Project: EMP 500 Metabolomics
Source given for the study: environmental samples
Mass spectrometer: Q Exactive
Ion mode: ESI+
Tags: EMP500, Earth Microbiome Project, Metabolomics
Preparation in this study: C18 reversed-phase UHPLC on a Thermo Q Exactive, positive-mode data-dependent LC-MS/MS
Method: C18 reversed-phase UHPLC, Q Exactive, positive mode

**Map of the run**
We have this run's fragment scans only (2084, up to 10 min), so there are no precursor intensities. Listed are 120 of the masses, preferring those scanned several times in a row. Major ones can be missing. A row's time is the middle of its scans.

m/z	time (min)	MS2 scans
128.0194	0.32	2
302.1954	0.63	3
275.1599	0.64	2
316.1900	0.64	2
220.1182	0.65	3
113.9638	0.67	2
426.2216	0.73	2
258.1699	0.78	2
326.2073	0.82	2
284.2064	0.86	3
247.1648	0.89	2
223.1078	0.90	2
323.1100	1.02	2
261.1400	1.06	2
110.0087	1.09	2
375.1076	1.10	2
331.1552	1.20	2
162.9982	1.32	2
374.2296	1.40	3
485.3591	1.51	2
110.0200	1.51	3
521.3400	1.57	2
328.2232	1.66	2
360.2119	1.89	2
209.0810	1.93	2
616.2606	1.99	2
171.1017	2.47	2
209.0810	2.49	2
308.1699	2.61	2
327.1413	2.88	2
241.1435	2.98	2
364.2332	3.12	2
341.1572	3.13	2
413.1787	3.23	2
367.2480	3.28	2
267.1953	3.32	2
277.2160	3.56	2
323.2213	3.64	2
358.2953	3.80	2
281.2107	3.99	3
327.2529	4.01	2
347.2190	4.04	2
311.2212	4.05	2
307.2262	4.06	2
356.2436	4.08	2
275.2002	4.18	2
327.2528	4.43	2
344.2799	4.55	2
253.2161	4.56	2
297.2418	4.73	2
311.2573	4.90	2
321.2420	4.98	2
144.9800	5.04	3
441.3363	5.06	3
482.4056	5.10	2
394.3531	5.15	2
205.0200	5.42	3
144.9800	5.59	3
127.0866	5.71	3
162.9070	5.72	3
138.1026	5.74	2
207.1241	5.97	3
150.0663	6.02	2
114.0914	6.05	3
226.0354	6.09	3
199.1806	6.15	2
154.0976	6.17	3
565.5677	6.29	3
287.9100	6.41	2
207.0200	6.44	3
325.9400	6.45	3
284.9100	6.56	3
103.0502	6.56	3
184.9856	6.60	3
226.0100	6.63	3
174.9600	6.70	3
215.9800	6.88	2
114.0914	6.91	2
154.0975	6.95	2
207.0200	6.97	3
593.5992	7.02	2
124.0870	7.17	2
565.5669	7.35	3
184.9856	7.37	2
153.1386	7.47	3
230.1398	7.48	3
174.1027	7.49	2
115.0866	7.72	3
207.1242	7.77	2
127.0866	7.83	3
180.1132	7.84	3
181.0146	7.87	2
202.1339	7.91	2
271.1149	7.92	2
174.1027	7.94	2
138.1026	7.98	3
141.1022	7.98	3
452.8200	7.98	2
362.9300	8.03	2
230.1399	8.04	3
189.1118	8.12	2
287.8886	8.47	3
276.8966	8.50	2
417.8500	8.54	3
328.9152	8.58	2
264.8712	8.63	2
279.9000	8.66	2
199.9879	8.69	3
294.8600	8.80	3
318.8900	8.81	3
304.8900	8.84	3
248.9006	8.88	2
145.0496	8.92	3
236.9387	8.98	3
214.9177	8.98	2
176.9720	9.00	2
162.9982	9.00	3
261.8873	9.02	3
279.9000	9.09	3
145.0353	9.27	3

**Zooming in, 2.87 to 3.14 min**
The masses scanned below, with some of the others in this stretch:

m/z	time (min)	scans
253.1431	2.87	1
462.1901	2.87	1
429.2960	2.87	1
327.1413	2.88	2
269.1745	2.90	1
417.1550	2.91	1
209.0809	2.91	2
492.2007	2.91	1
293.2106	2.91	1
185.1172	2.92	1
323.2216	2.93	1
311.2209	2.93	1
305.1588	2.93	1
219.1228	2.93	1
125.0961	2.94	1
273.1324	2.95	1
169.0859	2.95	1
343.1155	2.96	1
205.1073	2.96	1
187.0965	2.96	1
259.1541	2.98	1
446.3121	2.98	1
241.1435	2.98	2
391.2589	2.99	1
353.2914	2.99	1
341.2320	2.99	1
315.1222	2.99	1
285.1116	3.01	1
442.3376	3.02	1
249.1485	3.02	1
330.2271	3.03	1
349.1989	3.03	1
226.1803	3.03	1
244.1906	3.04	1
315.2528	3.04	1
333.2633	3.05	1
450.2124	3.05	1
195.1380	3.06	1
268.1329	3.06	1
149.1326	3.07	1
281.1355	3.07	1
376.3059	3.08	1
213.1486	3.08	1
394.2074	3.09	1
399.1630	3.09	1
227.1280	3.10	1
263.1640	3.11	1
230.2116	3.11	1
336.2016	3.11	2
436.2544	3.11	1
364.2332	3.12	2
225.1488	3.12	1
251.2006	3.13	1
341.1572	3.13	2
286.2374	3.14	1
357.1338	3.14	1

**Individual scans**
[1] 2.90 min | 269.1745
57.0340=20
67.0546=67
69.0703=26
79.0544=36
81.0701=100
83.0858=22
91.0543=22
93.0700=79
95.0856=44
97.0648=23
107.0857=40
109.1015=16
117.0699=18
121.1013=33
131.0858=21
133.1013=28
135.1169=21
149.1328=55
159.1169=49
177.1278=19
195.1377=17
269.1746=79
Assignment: The ion is C15H25O4+. (p = 1.00).
Fragment ions: 57.0340: C3H5O+; 67.0546: C5H7+; 69.0703: C5H9+; 79.0544: C6H7+; 81.0701: C6H9+; 83.0858: C6H11+; 91.0543: C7H7+; 93.0700: C7H9+; 95.0856: C7H11+; 97.0648: C6H9O+; 107.0857: C8H11+; 109.1015: C8H13+; 117.0699: C9H9+; 121.1013: C9H13+; 131.0858: C10H11+; 133.1013: C10H13+; 135.1169: C10H15+; 149.1328: C11H17+; 159.1169: C12H15+; 177.1278: C12H17O+ loss of C3H8O3; 195.1377: C12H19O2+ loss of C3H6O2; 269.1746: C15H25O4+ (precursor)

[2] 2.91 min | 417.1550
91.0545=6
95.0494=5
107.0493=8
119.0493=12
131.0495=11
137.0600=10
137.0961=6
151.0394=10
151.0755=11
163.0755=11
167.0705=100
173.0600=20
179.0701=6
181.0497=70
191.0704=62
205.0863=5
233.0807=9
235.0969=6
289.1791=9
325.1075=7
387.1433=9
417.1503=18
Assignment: The ion is C22H25O8+. (p = 0.97).
Fragment ions: 91.0545: C7H7+; 95.0494: C6H7O+; 107.0493: C7H7O+; 119.0493: C8H7O+; 131.0495: C9H7O+; 137.0600: C8H9O2+; 137.0961: C9H13O+; 151.0394: C8H7O3+; 151.0755: C9H11O2+; 163.0755: C10H11O2+; 167.0705: C9H11O3+; 173.0600: C11H9O2+; 179.0701: C10H11O3+; 181.0497: C9H9O4+; 191.0704: C11H11O3+; 205.0863: C12H13O3+; 233.0807: C13H13O4+; 235.0969: C13H15O4+; 325.1075: C19H17O5+ loss of C3H8O3; 387.1433: C21H23O7+ loss of CH2O; 417.1503: C22H25O8+ (precursor)

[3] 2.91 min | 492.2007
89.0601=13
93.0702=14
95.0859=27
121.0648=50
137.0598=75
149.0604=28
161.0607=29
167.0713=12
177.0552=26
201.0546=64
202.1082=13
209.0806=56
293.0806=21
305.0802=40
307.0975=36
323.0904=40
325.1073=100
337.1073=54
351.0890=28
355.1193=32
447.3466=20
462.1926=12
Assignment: Tentative composition C28H30NO7+. (p = 0.61).
Fragment ions: 93.0702: C7H9+; 95.0859: C7H11+; 121.0648: C8H9O+; 137.0598: C8H9O2+; 149.0604: C9H9O2+; 161.0607: C10H9O2+; 167.0713: C9H11O3+; 177.0552: C10H9O3+; 201.0546: C12H9O3+; 202.1082: C9H16NO4+; 209.0806: C11H13O4+; 293.0806: C18H13O4+; 305.0802: C19H13O4+; 307.0975: C19H15O4+; 323.0904: C19H15O5+; 325.1073: C19H17O5+; 337.1073: C20H17O5+; 351.0890: C20H15O6+; 355.1193: C20H19O6+; 462.1926: C27H28NO6+ loss of CH2O
Ranked candidates for C28H29NO7 [M+H]+: COc1cc(C2Oc3c(OC)cc(C=CC(=O)NCCc4ccc(O)cc4)cc3C2CO)ccc1O: 0.14; something else: 0.86

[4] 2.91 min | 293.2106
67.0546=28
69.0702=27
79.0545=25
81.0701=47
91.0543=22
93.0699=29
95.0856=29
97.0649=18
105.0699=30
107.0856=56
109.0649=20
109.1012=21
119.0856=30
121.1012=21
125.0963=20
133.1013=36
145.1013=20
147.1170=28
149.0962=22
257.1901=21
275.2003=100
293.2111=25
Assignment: The ion is C18H29O3+. (p = 1.00).
Fragment ions: 67.0546: C5H7+; 69.0702: C5H9+; 79.0545: C6H7+; 81.0701: C6H9+; 91.0543: C7H7+; 93.0699: C7H9+; 95.0856: C7H11+; 97.0649: C6H9O+; 105.0699: C8H9+; 107.0856: C8H11+; 109.0649: C7H9O+; 109.1012: C8H13+; 119.0856: C9H11+; 121.1012: C9H13+; 125.0963: C8H13O+; 133.1013: C10H13+; 145.1013: C11H13+; 147.1170: C11H15+; 149.0962: C10H13O+; 257.1901: C18H25O+ loss of 2 H2O; 275.2003: C18H27O2+ loss of H2O; 293.2111: C18H29O3+ (precursor)

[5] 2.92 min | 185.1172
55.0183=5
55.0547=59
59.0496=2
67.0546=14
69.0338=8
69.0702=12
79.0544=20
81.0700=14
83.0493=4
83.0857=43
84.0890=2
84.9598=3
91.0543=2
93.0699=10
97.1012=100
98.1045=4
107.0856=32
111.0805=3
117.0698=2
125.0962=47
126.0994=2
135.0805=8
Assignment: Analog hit: Azelaic acid | O=C(O)CCCCCCCC(=O)O | [M+H-H2O]+ | delta +14.0157 | +CH2. That gives C10H17O3+. Most simply one more CH2 (methylated form or homolog), position undetermined. The scaffold is a hypothesis.
Fragment ions: 55.0183: C3H3O+; 55.0547: C4H7+; 59.0496: C3H7O+; 67.0546: C5H7+; 69.0338: C4H5O+; 69.0702: C5H9+; 79.0544: C6H7+; 81.0700: C6H9+; 83.0493: C5H7O+; 83.0857: C6H11+; 91.0543: C7H7+; 93.0699: C7H9+ loss of C3H8O3; 97.1012: C7H13+ loss of C3H4O3; 107.0856: C8H11+ loss of C2H6O3; 111.0805: C7H11O+ loss of C3H6O2; 125.0962: C8H13O+ loss of C2H4O2; 135.0805: C9H11O+

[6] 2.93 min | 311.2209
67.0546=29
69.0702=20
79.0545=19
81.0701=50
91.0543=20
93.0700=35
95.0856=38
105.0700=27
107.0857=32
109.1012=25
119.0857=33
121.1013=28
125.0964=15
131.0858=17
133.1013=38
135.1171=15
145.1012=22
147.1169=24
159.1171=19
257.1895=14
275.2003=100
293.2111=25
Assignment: The ion is C18H31O4+. (p = 1.00). Likely class: Fatty Acyls.
Fragment ions: 67.0546: C5H7+; 69.0702: C5H9+; 79.0545: C6H7+; 81.0701: C6H9+; 91.0543: C7H7+; 93.0700: C7H9+; 95.0856: C7H11+; 105.0700: C8H9+; 107.0857: C8H11+; 109.1012: C8H13+; 119.0857: C9H11+; 121.1013: C9H13+; 125.0964: C8H13O+; 131.0858: C10H11+; 133.1013: C10H13+; 135.1171: C10H15+; 145.1012: C11H13+; 147.1169: C11H15+; 159.1171: C12H15+; 257.1895: C18H25O+ loss of 3 H2O; 275.2003: C18H27O2+ loss of 2 H2O; 293.2111: C18H29O3+ loss of H2O

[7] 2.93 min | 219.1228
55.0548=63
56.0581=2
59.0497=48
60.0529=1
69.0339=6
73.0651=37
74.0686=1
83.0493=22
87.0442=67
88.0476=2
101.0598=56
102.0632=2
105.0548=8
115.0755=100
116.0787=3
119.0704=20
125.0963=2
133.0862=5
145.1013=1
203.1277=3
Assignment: Ion C10H19O5+, likely [M+H]+ of C10H18O5; structure open. (p = 0.99).
Fragment ions: 55.0548: C4H7+; 59.0497: C3H7O+; 69.0339: C4H5O+; 73.0651: C4H9O+; 83.0493: C5H7O+; 87.0442: C4H7O2+; 101.0598: C5H9O2+; 105.0548: C4H9O3+; 115.0755: C6H11O2+; 119.0704: C5H11O3+; 133.0862: C6H13O3+ loss of C4H6O2
Ranked candidates for C10H18O5 [M+H]+: 3-(3-hydroxypentanoyloxy)pentanoic acid, CCC(O)CC(=O)OC(CC)CC(=O)O: 0.04; methyl 3-(3-hydroxybutanoyloxy)pentanoate, CCC(CC(=O)OC)OC(=O)CC(C)O: 0.04; 3-(3-hydroxyhexanoyloxy)butanoic acid, CCCC(O)CC(=O)OC(C)CC(=O)O: 0.04; something else: 0.88

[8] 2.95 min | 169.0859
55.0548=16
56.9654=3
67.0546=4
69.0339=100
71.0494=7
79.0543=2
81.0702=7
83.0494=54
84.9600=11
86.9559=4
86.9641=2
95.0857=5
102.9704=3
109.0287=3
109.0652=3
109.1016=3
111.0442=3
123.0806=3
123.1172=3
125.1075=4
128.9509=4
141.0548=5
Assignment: The ion is C9H13O3+. (p = 1.00).
Fragment ions: 55.0548: C4H7+; 69.0339: C4H5O+; 71.0494: C4H7O+ loss of C5H6O2; 81.0702: C6H9+ loss of C3H4O3; 83.0494: C5H7O+ loss of C4H6O2; 95.0857: C7H11+ loss of C2H2O3; 141.0548: C7H9O3+ loss of C2H4

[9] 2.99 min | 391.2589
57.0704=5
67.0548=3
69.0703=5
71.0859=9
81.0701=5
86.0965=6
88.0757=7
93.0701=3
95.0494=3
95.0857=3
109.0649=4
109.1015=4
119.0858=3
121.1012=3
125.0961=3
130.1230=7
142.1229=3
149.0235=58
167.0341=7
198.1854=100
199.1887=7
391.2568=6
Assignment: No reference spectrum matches. Ranked ion formulas (unconfirmed): C22H35N2O4+ 0.49. By mass alone: 88.0757 C4H10NO+, 86.0965 C5H12N+, 81.0701 C6H9+, 71.0859 C5H11+.

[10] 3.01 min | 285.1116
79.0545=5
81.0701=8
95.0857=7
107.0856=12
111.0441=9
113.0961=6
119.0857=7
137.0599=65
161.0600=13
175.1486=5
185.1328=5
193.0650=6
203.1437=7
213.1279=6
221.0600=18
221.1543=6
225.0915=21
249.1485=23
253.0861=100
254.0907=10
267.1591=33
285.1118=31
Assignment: Tentative composition C17H17O4+. (p = 0.86).
Fragment ions: 79.0545: C6H7+; 81.0701: C6H9+; 95.0857: C7H11+; 107.0856: C8H11+; 111.0441: C6H7O2+; 119.0857: C9H11+; 137.0599: C8H9O2+; 161.0600: C10H9O2+; 185.1328: C14H17+ loss of C3O4; 193.0650: C14H9O+ loss of C3H8O3; 213.1279: C15H17O+ loss of C2O3; 221.0600: C15H9O2+; 225.0915: C15H13O2+ loss of C2H4O2; 253.0861: C16H13O3+ loss of CH4O; 285.1118: C17H17O4+ (precursor)
Ranked candidates: guaiacyl chalcone, COc1cc(C=CC(O)c2ccc(O)c(OC)c2)ccc1O as [M+H-H2O]+: 0.16; COc1cc(C=C=Cc2ccc(O)c(OC)c2)ccc1O as [M+H]+: 0.03; something else: 0.81

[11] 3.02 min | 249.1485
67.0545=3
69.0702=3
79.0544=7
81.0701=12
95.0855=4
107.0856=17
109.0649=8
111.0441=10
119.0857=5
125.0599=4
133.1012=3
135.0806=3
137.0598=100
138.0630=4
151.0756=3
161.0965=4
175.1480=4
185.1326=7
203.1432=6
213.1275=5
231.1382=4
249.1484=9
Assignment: The ion is C15H21O3+. (p = 1.00).
Fragment ions: 79.0544: C6H7+; 81.0701: C6H9+; 95.0855: C7H11+; 107.0856: C8H11+; 109.0649: C7H9O+; 111.0441: C6H7O2+; 119.0857: C9H11+; 125.0599: C7H9O2+; 137.0598: C8H9O2+; 185.1326: C14H17+ loss of CH2O2 + H2O; 203.1432: C14H19O+ loss of CH2O2; 213.1275: C15H17O+ loss of 2 H2O; 249.1484: C15H21O3+ (precursor)

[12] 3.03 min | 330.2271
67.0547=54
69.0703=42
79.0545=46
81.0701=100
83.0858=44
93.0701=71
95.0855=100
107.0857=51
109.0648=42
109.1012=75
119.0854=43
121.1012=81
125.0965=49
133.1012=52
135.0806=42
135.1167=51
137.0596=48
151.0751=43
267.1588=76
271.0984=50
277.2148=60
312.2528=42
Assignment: Ion C17H32NO5+, likely [M+NH4]+ of C17H28O5; structure open. (p = 0.91).
Fragment ions: 67.0547: C5H7+; 69.0703: C5H9+; 79.0545: C6H7+; 81.0701: C6H9+; 83.0858: C6H11+; 93.0701: C7H9+; 95.0855: C7H11+; 107.0857: C8H11+; 109.0648: C7H9O+; 109.1012: C8H13+; 119.0854: C9H11+; 121.1012: C9H13+; 125.0965: C8H13O+; 133.1012: C10H13+; 135.0806: C9H11O+; 135.1167: C10H15+; 137.0596: C8H9O2+; 151.0751: C9H11O2+; 267.1588: C15H23O4+

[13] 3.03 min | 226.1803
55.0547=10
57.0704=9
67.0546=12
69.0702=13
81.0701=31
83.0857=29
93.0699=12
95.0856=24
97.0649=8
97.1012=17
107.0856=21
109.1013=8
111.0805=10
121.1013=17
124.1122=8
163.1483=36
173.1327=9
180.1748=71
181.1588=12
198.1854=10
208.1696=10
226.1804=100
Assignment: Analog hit: FA 13:1;O2 | [M+H-H2O]+ | delta -0.9840 | +HN -O. Ion formula C13H24NO2+. Suggests O replaced by NH (such as acid to amide). Treat the relationship as a lead only.
Fragment ions: 55.0547: C4H7+; 57.0704: C4H9+; 67.0546: C5H7+; 69.0702: C5H9+; 81.0701: C6H9+; 83.0857: C6H11+; 93.0699: C7H9+; 95.0856: C7H11+; 97.0649: C6H9O+; 97.1012: C7H13+; 107.0856: C8H11+; 109.1013: C8H13+; 111.0805: C7H11O+; 121.1013: C9H13+; 124.1122: C8H14N+; 163.1483: C12H19+ loss of CH5NO2; 180.1748: C12H22N+ loss of CH2O2; 181.1588: C12H21O+ loss of CH3NO; 226.1804: C13H24NO2+ (precursor)

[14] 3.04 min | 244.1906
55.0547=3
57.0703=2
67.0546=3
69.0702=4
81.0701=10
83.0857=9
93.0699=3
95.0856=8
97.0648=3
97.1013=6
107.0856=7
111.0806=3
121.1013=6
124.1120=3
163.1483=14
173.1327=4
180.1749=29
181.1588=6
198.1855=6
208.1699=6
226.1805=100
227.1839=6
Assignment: Ion C13H26NO3+, likely [M+H]+ of C13H25NO3; structure open. (p = 0.99). Likely class: Fatty Acyls.
Fragment ions: 81.0701: C6H9+; 83.0857: C6H11+; 95.0856: C7H11+; 97.1013: C7H13+; 107.0856: C8H11+; 121.1013: C9H13+; 163.1483: C12H19+; 173.1327: C13H17+; 180.1749: C12H22N+ loss of CH2O2 + H2O; 181.1588: C12H21O+ loss of CH5NO2; 198.1855: C12H24NO+ loss of CH2O2; 208.1699: C13H22NO+ loss of 2 H2O; 226.1805: C13H24NO2+ loss of H2O
Ranked candidates for C13H25NO3 [M+H]+: 13-amino-13-oxotridecanoic acid, NC(=O)CCCCCCCCCCCC(=O)O (in silico): 0.21; something else: 0.79

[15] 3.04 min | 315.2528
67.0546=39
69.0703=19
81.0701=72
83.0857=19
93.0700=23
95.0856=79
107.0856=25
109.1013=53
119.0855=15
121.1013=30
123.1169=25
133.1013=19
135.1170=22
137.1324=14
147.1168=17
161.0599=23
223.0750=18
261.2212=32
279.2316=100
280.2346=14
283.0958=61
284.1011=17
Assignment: Ion C18H35O4+, likely [M+H]+ of C18H34O4; structure open. (p = 0.78).
Fragment ions: 67.0546: C5H7+; 69.0703: C5H9+; 81.0701: C6H9+; 83.0857: C6H11+; 93.0700: C7H9+; 95.0856: C7H11+; 107.0856: C8H11+; 109.1013: C8H13+; 119.0855: C9H11+; 121.1013: C9H13+; 123.1169: C9H15+; 133.1013: C10H13+; 135.1170: C10H15+; 137.1324: C10H17+; 147.1168: C11H15+; 261.2212: C18H29O+ loss of 3 H2O; 279.2316: C18H31O2+ loss of 2 H2O
Ranked candidates for C18H34O4 [M+H]+: 18-hydroxy-(9,10)-epoxy-octadecanoate, O=C(O)CCCCCCCC1OC1CCCCCCCCO: 0.10; something else: 0.90

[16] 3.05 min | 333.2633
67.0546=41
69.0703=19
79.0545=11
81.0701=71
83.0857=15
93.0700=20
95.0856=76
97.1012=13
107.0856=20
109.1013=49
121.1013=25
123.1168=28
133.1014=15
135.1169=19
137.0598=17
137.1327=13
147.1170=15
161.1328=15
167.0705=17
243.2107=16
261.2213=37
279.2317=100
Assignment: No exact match. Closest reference: 13,14-dihydro Prostaglandin F1-alpha, CCCCCC(O)CCC1C(O)CC(O)C1CCCCCCC(=O)O ([M+H]+ 359.2792), shifted by -26.0157 (-C2H2). Likely C18H36O5, observed as [M+H]+. Probably C2H2 fewer; the site is not known. Treat the relationship as a lead only.
Fragment ions: 67.0546: C5H7+; 69.0703: C5H9+; 79.0545: C6H7+; 81.0701: C6H9+; 83.0857: C6H11+; 93.0700: C7H9+; 95.0856: C7H11+; 97.1012: C7H13+; 107.0856: C8H11+; 109.1013: C8H13+; 121.1013: C9H13+; 123.1168: C9H15+; 133.1014: C10H13+; 135.1169: C10H15+; 137.1327: C10H17+; 147.1170: C11H15+; 161.1328: C12H17+; 243.2107: C18H27+; 261.2213: C18H29O+; 279.2317: C18H31O2+ loss of 3 H2O

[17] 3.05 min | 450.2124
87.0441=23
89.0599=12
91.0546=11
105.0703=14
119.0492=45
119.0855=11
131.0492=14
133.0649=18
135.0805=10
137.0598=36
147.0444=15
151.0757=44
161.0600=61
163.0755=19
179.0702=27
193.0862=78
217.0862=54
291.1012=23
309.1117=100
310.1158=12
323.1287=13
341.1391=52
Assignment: Ion C23H32NO8+, likely [M+NH4]+ of C23H28O8; structure open. (p = 0.74).
Fragment ions: 87.0441: C4H7O2+; 89.0599: C4H9O2+; 91.0546: C7H7+; 105.0703: C8H9+; 119.0492: C8H7O+; 119.0855: C9H11+; 131.0492: C9H7O+; 133.0649: C9H9O+; 135.0805: C9H11O+; 137.0598: C8H9O2+; 147.0444: C9H7O2+; 151.0757: C9H11O2+; 161.0600: C10H9O2+; 163.0755: C10H11O2+; 179.0702: C10H11O3+; 193.0862: C11H13O3+; 217.0862: C13H13O3+; 323.1287: C20H19O4+; 341.1391: C20H21O5+

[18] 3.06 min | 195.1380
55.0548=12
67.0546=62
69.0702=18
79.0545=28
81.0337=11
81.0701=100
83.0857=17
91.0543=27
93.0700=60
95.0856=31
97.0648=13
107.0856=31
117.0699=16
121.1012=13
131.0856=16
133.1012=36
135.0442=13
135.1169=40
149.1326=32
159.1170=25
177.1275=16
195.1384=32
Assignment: The ion is C12H19O2+. (p = 1.00).
Fragment ions: 55.0548: C4H7+; 67.0546: C5H7+; 69.0702: C5H9+; 79.0545: C6H7+; 81.0337: C5H5O+; 81.0701: C6H9+; 83.0857: C6H11+; 91.0543: C7H7+; 93.0700: C7H9+; 95.0856: C7H11+; 97.0648: C6H9O+ loss of C6H10O; 107.0856: C8H11+ loss of C4H8O2; 117.0699: C9H9+; 121.1012: C9H13+ loss of C3H6O2; 131.0856: C10H11+; 133.1012: C10H13+ loss of C2H6O2; 135.1169: C10H15+ loss of C2H4O2; 149.1326: C11H17+ loss of CH2O2; 159.1170: C12H15+ loss of 2 H2O; 177.1275: C12H17O+ loss of H2O; 195.1384: C12H19O2+ (precursor)

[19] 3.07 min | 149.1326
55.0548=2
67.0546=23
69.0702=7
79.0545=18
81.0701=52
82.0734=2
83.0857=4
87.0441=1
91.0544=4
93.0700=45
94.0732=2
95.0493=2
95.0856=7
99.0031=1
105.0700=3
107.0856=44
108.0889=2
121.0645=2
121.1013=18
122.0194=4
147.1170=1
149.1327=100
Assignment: The ion is C11H17+. (p = 1.00).
Fragment ions: 67.0546: C5H7+ loss of C6H10; 69.0702: C5H9+ loss of C6H8; 79.0545: C6H7+ loss of C5H10; 81.0701: C6H9+ loss of C5H8; 83.0857: C6H11+ loss of C5H6; 91.0544: C7H7+ loss of C4H10; 93.0700: C7H9+ loss of C4H8; 95.0856: C7H11+ loss of C4H6; 105.0700: C8H9+ loss of C3H8; 107.0856: C8H11+ loss of C3H6; 121.1013: C9H13+ loss of C2H4; 149.1327: C11H17+ (precursor)

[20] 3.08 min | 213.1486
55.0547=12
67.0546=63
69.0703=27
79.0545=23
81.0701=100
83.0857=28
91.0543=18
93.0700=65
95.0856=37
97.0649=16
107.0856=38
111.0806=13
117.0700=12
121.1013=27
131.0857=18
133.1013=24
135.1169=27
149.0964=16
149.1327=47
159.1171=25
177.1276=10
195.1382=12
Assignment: The ion is C12H21O3+. (p = 1.00).
Fragment ions: 55.0547: C4H7+; 67.0546: C5H7+; 69.0703: C5H9+; 79.0545: C6H7+; 81.0701: C6H9+; 83.0857: C6H11+; 91.0543: C7H7+; 93.0700: C7H9+; 95.0856: C7H11+; 97.0649: C6H9O+; 107.0856: C8H11+; 111.0806: C7H11O+; 117.0700: C9H9+; 121.1013: C9H13+ loss of C3H8O3; 131.0857: C10H11+; 133.1013: C10H13+; 135.1169: C10H15+ loss of C2H6O3; 149.0964: C10H13O+; 149.1327: C11H17+ loss of CH2O2 + H2O; 159.1171: C12H15+ loss of 3 H2O; 177.1276: C12H17O+ loss of 2 H2O; 195.1382: C12H19O2+ loss of H2O

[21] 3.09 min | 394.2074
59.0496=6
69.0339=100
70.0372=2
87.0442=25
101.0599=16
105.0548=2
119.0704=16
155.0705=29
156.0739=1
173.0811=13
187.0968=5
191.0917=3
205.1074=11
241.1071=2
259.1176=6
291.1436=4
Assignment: Ion C17H32NO9+, likely [M+NH4]+ of C17H28O9; structure open. (p = 0.97). Likely class: Carboxylic acids and derivatives.
Fragment ions: 59.0496: C3H7O+; 69.0339: C4H5O+; 87.0442: C4H7O2+; 101.0599: C5H9O2+; 119.0704: C5H11O3+; 155.0705: C8H11O3+; 173.0811: C8H13O4+; 187.0968: C9H15O4+; 205.1074: C9H17O5+; 259.1176: C12H19O6+; 291.1436: C13H23O7+
Ranked candidates for C17H28O9 [M+NH4]+: COC(=O)CC(C)OC(=O)CC(C)OC(=O)CC(C)OC(=O)CC(C)O (in silico): 0.18; something else: 0.82

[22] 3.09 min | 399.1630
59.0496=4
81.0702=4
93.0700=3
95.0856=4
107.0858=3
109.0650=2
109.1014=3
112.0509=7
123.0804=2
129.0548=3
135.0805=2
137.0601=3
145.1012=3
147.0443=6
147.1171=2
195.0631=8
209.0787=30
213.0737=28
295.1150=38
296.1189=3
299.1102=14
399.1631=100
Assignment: Elutes with scan 21, and together they fit one molecule, C17H28O9, as [M+NH4]+ there and [M+Na]+ here. The ion is then C17H28NaO9+.
Fragment ions: 59.0496: C3H7O+; 81.0702: C6H9+; 93.0700: C7H9+; 95.0856: C7H11+; 107.0858: C8H11+; 109.0650: C7H9O+; 109.1014: C8H13+; 123.0804: C8H11O+; 129.0548: C6H9O3+; 135.0805: C9H11O+; 137.0601: C8H9O2+; 145.1012: C11H13+; 147.0443: C9H7O2+; 147.1171: C11H15+; 195.0631: C8H12NaO4+; 209.0787: C9H14NaO4+; 213.0737: C8H14NaO5+; 295.1150: C13H20NaO6+; 299.1102: C12H20NaO7+; 399.1631: C17H28NaO9+ (precursor)
Ranked candidates for C17H28O9 [M+Na]+: COC(=O)CC(C)OC(=O)CC(C)OC(=O)CC(C)OC(=O)CC(C)O (in silico): 0.15; something else: 0.85

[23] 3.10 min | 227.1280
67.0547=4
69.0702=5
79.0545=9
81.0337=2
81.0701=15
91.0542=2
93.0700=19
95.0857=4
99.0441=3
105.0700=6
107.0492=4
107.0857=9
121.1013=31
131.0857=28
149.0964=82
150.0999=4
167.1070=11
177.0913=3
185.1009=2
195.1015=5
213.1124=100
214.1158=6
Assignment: Ion C12H19O4+, likely [M+H]+ of C12H18O4; structure open. (p = 0.97).
Fragment ions: 69.0702: C5H9+; 79.0545: C6H7+; 81.0701: C6H9+; 93.0700: C7H9+; 105.0700: C8H9+; 107.0857: C8H11+; 121.1013: C9H13+; 131.0857: C10H11+; 149.0964: C10H13O+ loss of C2H6O3; 167.1070: C10H15O2+ loss of C2H4O2; 195.1015: C11H15O3+ loss of CH4O; 213.1124: C11H17O4+ loss of CH2

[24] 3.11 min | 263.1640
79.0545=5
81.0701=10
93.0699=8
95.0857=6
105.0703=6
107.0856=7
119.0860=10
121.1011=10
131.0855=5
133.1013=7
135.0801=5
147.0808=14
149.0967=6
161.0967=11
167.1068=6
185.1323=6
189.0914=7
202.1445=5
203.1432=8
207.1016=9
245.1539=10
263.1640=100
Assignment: The ion is C16H23O3+. (p = 1.00).
Fragment ions: 79.0545: C6H7+; 81.0701: C6H9+; 93.0699: C7H9+; 95.0857: C7H11+; 105.0703: C8H9+; 107.0856: C8H11+; 119.0860: C9H11+; 121.1011: C9H13+; 131.0855: C10H11+; 133.1013: C10H13+; 135.0801: C9H11O+; 147.0808: C10H11O+; 149.0967: C10H13O+; 161.0967: C11H13O+; 167.1068: C10H15O2+ loss of C6H8O; 185.1323: C14H17+ loss of C2H6O3; 189.0914: C12H13O2+ loss of C4H10O; 203.1432: C14H19O+ loss of C2H4O2; 207.1016: C12H15O3+ loss of C4H8; 245.1539: C16H21O2+ loss of H2O; 263.1640: C16H23O3+ (precursor)

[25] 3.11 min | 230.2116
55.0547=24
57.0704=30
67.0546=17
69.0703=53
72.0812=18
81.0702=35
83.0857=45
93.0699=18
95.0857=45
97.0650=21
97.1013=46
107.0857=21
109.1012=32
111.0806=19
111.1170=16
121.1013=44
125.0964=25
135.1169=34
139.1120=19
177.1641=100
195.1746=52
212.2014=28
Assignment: The ion is C13H28NO2+. (p = 0.99). Likely class: Fatty Acyls.
Fragment ions: 55.0547: C4H7+; 57.0704: C4H9+; 67.0546: C5H7+; 69.0703: C5H9+; 72.0812: C4H10N+; 81.0702: C6H9+; 83.0857: C6H11+; 93.0699: C7H9+; 95.0857: C7H11+; 97.0650: C6H9O+; 97.1013: C7H13+; 107.0857: C8H11+; 109.1012: C8H13+; 111.0806: C7H11O+; 111.1170: C8H15+; 121.1013: C9H13+; 125.0964: C8H13O+; 135.1169: C10H15+; 177.1641: C13H21+ loss of 2 H2O + NH3; 195.1746: C13H23O+ loss of H2O + NH3; 212.2014: C13H26NO+ loss of H2O

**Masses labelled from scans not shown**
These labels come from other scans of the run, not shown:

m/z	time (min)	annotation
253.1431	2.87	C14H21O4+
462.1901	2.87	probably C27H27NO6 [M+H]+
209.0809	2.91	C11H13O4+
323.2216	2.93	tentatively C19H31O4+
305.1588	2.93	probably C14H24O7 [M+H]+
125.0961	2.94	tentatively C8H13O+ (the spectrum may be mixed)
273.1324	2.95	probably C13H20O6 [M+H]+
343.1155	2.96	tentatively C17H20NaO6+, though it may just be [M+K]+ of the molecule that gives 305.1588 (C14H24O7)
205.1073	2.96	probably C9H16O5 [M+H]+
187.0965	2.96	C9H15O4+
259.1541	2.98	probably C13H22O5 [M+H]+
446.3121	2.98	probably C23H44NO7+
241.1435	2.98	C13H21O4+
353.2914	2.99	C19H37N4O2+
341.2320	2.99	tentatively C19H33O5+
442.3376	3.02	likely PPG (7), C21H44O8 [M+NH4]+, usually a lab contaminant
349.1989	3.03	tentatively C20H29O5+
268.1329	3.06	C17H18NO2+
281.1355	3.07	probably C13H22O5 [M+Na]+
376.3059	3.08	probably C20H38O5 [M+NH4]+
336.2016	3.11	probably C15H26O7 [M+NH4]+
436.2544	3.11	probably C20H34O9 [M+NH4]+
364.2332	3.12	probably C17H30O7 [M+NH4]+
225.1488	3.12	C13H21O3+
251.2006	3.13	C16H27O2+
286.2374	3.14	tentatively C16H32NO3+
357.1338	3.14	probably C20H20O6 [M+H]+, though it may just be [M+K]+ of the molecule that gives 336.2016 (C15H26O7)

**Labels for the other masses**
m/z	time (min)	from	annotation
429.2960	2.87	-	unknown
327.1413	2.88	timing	probably [M+Na]+ of the molecule that gives 305.1588 (C14H24O7)
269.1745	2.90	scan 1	C15H25O4+
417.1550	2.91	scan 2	C22H25O8+
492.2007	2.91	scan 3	tentatively C28H30NO7+
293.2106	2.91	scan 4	C18H29O3+
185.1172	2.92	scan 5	C10H17O3+
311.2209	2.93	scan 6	C18H31O4+
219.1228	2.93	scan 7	probably C10H18O5 [M+H]+
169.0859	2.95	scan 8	C9H13O3+
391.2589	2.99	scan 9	unknown
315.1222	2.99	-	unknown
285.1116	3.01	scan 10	tentatively C17H17O4+
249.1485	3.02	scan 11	C15H21O3+
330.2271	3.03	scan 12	probably C17H28O5 [M+NH4]+
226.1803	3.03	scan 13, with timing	probably [M+H-H2O]+ of the molecule that gives 244.1906 (C13H25NO3)
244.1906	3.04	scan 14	probably C13H25NO3 [M+H]+
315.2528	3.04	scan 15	probably C18H34O4 [M+H]+
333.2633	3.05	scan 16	probably C18H36O5 [M+H]+
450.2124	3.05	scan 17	probably C23H28O8 [M+NH4]+
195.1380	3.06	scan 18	C12H19O2+
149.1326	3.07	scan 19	C11H17+
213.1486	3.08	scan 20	C12H21O3+
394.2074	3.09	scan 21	probably C17H28O9 [M+NH4]+
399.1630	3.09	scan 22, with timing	probably [M+Na]+ of the molecule that gives 394.2074 (C17H28O9)
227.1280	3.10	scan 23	probably C12H18O4 [M+H]+
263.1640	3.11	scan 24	C16H23O3+
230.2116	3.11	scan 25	C13H28NO2+
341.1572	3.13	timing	probably [M+Na]+ of the molecule that gives 336.2016 (C15H26O7)

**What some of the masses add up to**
- At 2.93 min, 2 masses probably come from one molecule, C14H24O7: 305.1588 [M+H]+ and 327.1413 [M+Na]+.
- At 3.04 min, 2 masses probably come from one molecule, C13H25NO3: 244.1906 [M+H]+ and 226.1803 [M+H-H2O]+.
- At 3.09 min, 2 masses probably come from one molecule, C17H28O9: 394.2074 [M+NH4]+ and 399.1630 [M+Na]+.
- At 3.11 min, 2 masses probably come from one molecule, C15H26O7: 336.2016 [M+NH4]+ and 341.1572 [M+Na]+.